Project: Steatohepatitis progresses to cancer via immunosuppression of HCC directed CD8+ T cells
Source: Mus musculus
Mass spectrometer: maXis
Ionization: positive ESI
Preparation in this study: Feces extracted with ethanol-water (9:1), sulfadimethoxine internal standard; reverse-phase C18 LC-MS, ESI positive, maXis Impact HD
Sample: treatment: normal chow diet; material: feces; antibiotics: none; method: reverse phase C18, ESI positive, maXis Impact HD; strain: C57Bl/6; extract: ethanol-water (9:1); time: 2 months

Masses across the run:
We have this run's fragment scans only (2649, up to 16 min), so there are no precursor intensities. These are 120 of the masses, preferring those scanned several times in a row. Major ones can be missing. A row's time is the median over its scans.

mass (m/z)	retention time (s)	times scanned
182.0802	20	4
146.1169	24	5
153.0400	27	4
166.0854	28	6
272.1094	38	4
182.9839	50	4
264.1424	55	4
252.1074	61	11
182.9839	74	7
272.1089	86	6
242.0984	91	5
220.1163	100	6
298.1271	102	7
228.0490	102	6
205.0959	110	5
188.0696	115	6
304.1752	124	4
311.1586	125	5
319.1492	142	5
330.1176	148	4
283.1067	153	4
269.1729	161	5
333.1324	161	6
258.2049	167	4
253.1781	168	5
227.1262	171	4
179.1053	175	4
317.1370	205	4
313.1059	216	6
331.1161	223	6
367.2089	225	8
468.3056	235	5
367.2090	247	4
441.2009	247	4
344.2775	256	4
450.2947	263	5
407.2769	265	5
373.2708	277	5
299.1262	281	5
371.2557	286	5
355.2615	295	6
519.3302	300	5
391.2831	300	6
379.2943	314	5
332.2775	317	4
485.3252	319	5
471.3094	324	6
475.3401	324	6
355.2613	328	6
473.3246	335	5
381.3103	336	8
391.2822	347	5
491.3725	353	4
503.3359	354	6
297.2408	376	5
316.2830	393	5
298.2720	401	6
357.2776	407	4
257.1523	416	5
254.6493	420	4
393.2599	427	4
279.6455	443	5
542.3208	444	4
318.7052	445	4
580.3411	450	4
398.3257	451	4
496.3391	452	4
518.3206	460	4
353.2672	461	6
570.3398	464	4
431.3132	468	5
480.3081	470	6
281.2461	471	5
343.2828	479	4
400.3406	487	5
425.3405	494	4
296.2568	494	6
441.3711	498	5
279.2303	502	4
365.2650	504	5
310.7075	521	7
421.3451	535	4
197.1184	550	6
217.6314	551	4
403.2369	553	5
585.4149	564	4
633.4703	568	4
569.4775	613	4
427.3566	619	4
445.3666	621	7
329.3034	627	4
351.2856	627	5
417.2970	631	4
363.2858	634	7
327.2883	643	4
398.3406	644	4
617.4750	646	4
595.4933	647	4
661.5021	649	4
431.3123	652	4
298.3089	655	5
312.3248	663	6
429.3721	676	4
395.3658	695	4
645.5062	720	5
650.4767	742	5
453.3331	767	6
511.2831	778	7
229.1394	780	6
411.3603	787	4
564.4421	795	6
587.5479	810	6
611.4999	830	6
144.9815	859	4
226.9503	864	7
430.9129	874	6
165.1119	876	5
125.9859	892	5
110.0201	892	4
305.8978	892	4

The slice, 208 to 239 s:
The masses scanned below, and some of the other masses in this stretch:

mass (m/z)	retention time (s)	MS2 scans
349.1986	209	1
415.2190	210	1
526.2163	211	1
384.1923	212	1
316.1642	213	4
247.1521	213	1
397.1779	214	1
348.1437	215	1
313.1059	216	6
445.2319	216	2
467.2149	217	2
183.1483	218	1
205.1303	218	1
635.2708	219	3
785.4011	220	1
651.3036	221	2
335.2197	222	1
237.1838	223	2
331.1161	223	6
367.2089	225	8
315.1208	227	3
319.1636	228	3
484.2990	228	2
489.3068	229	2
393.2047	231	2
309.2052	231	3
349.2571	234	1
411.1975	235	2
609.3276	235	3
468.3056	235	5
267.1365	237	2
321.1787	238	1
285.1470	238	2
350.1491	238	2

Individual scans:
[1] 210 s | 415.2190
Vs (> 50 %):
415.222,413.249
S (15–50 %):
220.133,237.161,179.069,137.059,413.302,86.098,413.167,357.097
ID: Best ion formula, uncertain: C23H31N2O5+. A better scan would help confirm this.

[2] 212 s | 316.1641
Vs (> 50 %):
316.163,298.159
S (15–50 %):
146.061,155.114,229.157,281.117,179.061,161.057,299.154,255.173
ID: Best ion formula, uncertain: C17H22N3O3+. A better scan would help confirm this.

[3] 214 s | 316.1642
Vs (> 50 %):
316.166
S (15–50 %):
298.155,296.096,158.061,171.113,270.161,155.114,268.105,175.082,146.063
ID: [M+H]+ of C17H21N3O3; probably CC(C)CC1NC(=O)C2CC3(O)c4ccccc4NC3N2C1=O or a near isomer.

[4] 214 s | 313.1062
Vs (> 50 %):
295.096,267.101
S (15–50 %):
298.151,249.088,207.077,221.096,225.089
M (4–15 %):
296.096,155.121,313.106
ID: C18H17O5+; most likely C18H16O5 as [M+H]+. No structure assigned. Confidence 0.83.
Annotated peaks: 313.106 = C18H17O5+ precursor | 295.096 = C18H15O4+ (loss of H2O) | 267.101 = C17H15O3+ (loss of CH2O2) | 249.088 = C17H13O2+ (loss of CH2O2 + H2O) | 225.089 = C15H13O2+ (loss of C3H4O3) | 221.096 = C16H13O+ (loss of C2H4O4) | 207.077 = C15H11O+

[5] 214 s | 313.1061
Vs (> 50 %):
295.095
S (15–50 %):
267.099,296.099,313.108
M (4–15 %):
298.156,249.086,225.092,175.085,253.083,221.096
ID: Best ion formula, uncertain: C18H17O5+. A better scan would help confirm this. Confidence 0.76.
Annotated peaks: 313.108 = C18H17O5+ precursor | 295.095 = C18H15O4+ (loss of H2O) | 267.099 = C17H15O3+ (loss of CH2O2) | 253.083 = C16H13O3+ (loss of C2H4O2) | 225.092 = C15H13O2+ (loss of C3H4O3) | 221.096 = C16H13O+ (loss of C2H4O4)

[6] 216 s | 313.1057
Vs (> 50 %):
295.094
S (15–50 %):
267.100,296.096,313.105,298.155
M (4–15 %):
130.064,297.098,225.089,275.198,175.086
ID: Best ion formula, uncertain: C18H17O5+. A better scan would help confirm this. Confidence 0.81.
Annotated peaks: 313.105 = C18H17O5+ precursor | 295.094 = C18H15O4+ (loss of H2O) | 267.100 = C17H15O3+ (loss of CH2O2) | 225.089 = C15H13O2+ (loss of C3H4O3)

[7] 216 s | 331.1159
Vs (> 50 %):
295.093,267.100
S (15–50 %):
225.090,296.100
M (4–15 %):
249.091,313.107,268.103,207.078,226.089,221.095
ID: C18H19O6+; most likely C18H18O6 as [M+H]+. No structure assigned. Confidence 0.87.
Annotated peaks: 313.107 = C18H17O5+ (loss of H2O) | 295.093 = C18H15O4+ (loss of 2 H2O) | 267.100 = C17H15O3+ (loss of CH2O2 + H2O) | 249.091 = C17H13O2+ | 225.090 = C15H13O2+ | 221.095 = C16H13O+ | 207.078 = C15H11O+
Candidates for C18H18O6 [M+H]+, with the chance of each: O=C(O)CCc1ccc(O)c(-c2cc(CCC(=O)O)ccc2O)c1, p=25% | O=C(O)CCc1ccc(Oc2cc(CCC(=O)O)ccc2O)cc1, p=8% | other, p=67%

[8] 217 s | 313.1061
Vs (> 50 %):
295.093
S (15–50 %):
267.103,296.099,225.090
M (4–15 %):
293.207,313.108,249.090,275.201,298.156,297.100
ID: Best ion formula, uncertain: C18H17O5+. A better scan would help confirm this. Confidence 0.81.
Annotated peaks: 313.108 = C18H17O5+ precursor | 295.093 = C18H15O4+ (loss of H2O) | 267.103 = C17H15O3+ (loss of CH2O2) | 249.090 = C17H13O2+ (loss of CH2O2 + H2O) | 225.090 = C15H13O2+ (loss of C3H4O3)

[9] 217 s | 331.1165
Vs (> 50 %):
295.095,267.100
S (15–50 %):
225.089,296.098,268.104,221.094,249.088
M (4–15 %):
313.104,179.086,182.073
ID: C18H19O6+; most likely C18H18O6 as [M+H]+. No structure assigned. Confidence 0.85.
Annotated peaks: 313.104 = C18H17O5+ (loss of H2O) | 295.095 = C18H15O4+ (loss of 2 H2O) | 267.100 = C17H15O3+ (loss of CH2O2 + H2O) | 249.088 = C17H13O2+ | 225.089 = C15H13O2+ | 221.094 = C16H13O+ | 179.086 = C14H11+
Candidates for C18H18O6 [M+H]+, with the chance of each: O=C(O)CCc1ccc(O)c(-c2cc(CCC(=O)O)ccc2O)c1, p=25% | O=C(O)CCc1ccc(Oc2cc(CCC(=O)O)ccc2O)cc1, p=8% | other, p=67%

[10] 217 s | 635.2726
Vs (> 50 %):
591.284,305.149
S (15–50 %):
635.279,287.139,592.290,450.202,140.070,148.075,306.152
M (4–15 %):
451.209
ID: C33H39N4O9+; most likely C33H38N4O9 as [M+H]+. No structure assigned. Confidence 0.94. Likely class: Tetrapyrroles and derivatives.
Annotated peaks: 591.284 = C32H39N4O7+ (loss of CO2) | 305.149 = C16H21N2O4+ | 148.075 = C9H10NO+ | 140.070 = C7H10NO2+

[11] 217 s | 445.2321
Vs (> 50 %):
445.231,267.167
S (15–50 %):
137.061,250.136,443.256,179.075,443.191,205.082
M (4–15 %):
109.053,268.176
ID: Best ion formula, uncertain: C24H33N2O6+. A better scan would help confirm this.

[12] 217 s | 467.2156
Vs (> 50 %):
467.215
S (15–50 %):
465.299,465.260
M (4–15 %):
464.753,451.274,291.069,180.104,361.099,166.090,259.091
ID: Best ion formula, uncertain: C24H32N2NaO6+. Another ion of the same compound would help confirm this.

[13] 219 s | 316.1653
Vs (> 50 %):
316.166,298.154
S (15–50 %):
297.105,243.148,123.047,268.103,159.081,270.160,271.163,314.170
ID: Best ion formula, uncertain: C17H22N3O3+. A better scan would help confirm this.

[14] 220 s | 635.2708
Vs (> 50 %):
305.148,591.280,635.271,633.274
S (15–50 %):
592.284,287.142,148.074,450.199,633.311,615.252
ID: C33H39N4O9+; most likely C33H38N4O9 as [M+H]+. No structure assigned. Confidence 0.91. Likely class: Tetrapyrroles and derivatives. A better scan would help confirm this.
Annotated peaks: 635.271 = C33H39N4O9+ precursor | 591.280 = C32H39N4O7+ (loss of CO2) | 450.199 = C25H28N3O5+ | 305.148 = C16H21N2O4+

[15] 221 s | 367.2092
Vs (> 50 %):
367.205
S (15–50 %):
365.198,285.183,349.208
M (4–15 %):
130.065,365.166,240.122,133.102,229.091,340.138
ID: By mass alone: 130.065 C9H8N+. Often a marker: 130.065 (indole methylene); isomers are possible.

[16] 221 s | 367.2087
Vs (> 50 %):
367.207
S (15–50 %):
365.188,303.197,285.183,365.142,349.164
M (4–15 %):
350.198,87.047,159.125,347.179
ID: Unknown.

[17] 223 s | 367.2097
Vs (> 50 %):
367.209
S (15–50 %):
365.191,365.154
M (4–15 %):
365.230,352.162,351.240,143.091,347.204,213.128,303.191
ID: Best ion formula, uncertain: C20H31O6+. A better scan would help confirm this.

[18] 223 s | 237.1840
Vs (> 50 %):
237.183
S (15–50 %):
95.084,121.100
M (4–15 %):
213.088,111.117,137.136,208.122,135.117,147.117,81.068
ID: Composition C15H25O2+; not identified further.

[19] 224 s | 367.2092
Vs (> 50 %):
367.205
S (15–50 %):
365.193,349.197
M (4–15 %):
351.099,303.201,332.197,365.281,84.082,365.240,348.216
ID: Mass differences fit H2O to 349.197. By mass alone: 84.082 C5H10N+. Often a marker: 84.082 (lysine or pipecolate immonium); isomers are possible.

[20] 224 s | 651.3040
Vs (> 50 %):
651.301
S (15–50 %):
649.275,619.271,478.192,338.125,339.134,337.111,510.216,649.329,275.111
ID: C34H43N4O9+; most likely C34H42N4O9 as [M+H]+. No structure assigned. A better scan would help confirm this. Confidence 0.73.
Annotated peaks: 651.301 = C34H43N4O9+ precursor | 619.271 = C33H39N4O8+ (loss of CH4O) | 478.192 = C26H28N3O6+ | 337.111 = C14H17N4O6+
Candidates for C34H42N4O9 [M+H]+, with the chance of each: COC(=O)C1C(=O)c2c([nH]c(CC3NC(=O)C(C)=C3CCO)c2C)C1c1[nH]c(CC2NC(=O)C(CCO)=C2C)c(C)c1CCC(=O)O (in silico), p=12% | other, p=88%

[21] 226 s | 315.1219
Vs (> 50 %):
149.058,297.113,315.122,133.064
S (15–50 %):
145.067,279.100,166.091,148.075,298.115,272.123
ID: C18H19O5+; most likely C18H18O5 as [M+H]+. No structure assigned.

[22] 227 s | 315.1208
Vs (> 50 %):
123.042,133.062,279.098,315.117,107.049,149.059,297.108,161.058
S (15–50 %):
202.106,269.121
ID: Mass differences fit H2O to 297.108, 2 H2O to 279.098.

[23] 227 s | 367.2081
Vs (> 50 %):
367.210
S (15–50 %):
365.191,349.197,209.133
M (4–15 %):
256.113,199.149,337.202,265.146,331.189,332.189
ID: Best ion formula, uncertain: C20H31O6+. A better scan would help confirm this.

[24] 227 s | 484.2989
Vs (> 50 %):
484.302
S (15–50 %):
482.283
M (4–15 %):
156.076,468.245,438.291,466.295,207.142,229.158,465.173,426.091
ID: Mass differences fit CH2O2 to 438.291.

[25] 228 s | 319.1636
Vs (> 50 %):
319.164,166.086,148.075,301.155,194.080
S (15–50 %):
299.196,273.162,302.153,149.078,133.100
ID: Best ion formula, uncertain: C17H23N2O4+. Confidence 0.82.
Annotated peaks: 319.164 = C17H23N2O4+ precursor | 301.155 = C17H21N2O3+ (loss of H2O) | 194.080 = C10H12NO3+ | 166.086 = C9H12NO2+ | 148.075 = C9H10NO+ | 133.100 = C10H13+
Candidates for C17H22N2O4 [M+H]+, with the chance of each: CCc1c(Cc2[nH]c(C(=O)O)c(C)c2CC)[nH]c(C(=O)O)c1C, p=14% | other, p=86%

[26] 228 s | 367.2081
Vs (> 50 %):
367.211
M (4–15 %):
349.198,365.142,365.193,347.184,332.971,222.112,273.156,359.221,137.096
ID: Best ion formula, uncertain: C20H31O6+. A better scan would help confirm this.

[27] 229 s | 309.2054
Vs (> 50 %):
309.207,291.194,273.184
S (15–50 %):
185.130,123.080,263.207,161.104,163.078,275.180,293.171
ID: Best ion formula, uncertain: C18H29O4+.

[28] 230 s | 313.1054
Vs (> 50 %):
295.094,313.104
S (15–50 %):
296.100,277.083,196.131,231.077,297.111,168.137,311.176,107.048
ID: C18H17O5+; most likely C18H16O5 as [M+H]+. No structure assigned. Confidence 0.75.
Annotated peaks: 313.104 = C18H17O5+ precursor | 295.094 = C18H15O4+ (loss of H2O) | 277.083 = C18H13O3+ (loss of 2 H2O) | 231.077 = C17H11O+ | 107.048 = C7H7O+

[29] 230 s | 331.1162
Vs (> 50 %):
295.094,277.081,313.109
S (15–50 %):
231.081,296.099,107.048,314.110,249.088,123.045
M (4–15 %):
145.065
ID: C18H19O6+; most likely C18H18O6 as [M+H]+. No structure assigned.

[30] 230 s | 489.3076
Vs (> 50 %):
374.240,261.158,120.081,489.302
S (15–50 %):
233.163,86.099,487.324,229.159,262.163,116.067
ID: Best ion formula, uncertain: C26H41N4O5+. A better scan would help confirm this. Confidence 0.76.
Annotated peaks: 489.302 = C26H41N4O5+ precursor | 374.240 = C21H32N3O3+ | 261.158 = C15H21N2O2+ | 233.163 = C14H21N2O+ | 229.159 = C16H21O+ | 120.081 = C8H10N+

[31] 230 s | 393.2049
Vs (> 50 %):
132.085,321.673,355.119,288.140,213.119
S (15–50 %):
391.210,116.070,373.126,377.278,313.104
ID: By mass alone: 116.070 C5H10NO2+.

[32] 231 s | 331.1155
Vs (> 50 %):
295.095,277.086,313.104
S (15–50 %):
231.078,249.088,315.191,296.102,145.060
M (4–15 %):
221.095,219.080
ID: C18H19O6+; most likely C18H18O6 as [M+H]+. No structure assigned. Confidence 0.82.
Annotated peaks: 313.104 = C18H17O5+ (loss of H2O) | 295.095 = C18H15O4+ (loss of 2 H2O) | 277.086 = C18H13O3+ (loss of 3 H2O) | 249.088 = C17H13O2+ | 231.078 = C17H11O+ | 221.095 = C16H13O+ | 219.080 = C16H11O+

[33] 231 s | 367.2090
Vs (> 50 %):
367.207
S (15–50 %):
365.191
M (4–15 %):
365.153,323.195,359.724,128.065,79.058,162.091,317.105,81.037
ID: Best ion formula, uncertain: C20H31O6+. A better scan would help confirm this.

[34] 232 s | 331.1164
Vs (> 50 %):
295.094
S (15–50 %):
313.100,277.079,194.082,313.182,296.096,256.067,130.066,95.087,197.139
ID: Best ion formula, uncertain: C18H19O6+. Much of the strong signal is not assigned to this ion.

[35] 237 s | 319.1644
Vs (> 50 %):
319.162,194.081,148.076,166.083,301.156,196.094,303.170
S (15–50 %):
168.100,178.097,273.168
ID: Best ion formula, uncertain: C17H23N2O4+. A better scan would help confirm this.

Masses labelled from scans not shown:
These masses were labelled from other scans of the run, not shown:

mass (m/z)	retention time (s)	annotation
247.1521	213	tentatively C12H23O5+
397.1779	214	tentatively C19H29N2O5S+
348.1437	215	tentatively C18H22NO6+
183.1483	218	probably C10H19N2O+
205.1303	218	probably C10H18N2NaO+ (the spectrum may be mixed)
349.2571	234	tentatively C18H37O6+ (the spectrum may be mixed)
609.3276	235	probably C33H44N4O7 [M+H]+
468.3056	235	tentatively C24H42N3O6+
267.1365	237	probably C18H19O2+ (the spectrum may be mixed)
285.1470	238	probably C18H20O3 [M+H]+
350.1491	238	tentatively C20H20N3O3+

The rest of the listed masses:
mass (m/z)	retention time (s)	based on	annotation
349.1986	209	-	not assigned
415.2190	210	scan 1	tentatively C23H31N2O5+
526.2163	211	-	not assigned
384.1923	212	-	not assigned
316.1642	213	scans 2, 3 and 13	likely CC(C)CC1NC(=O)C2CC3(O)c4ccccc4NC3N2C1=O or an isomer, C17H21N3O3 [M+H]+
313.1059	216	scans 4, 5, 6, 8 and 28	probably C18H16O5 [M+H]+
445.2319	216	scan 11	tentatively C24H33N2O6+
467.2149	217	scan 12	tentatively C24H32N2NaO6+
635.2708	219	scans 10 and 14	probably C33H38N4O9 [M+H]+
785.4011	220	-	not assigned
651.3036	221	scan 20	probably C34H42N4O9 [M+H]+
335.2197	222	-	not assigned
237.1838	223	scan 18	probably C15H25O2+
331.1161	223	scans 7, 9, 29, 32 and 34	probably C18H18O6 [M+H]+
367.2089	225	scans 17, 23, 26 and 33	tentatively C20H31O6+
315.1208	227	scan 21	probably C18H18O5 [M+H]+
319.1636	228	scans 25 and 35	tentatively C17H23N2O4+
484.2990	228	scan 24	not assigned
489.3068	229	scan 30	tentatively C26H41N4O5+
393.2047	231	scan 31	not assigned
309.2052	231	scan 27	tentatively C18H29O4+
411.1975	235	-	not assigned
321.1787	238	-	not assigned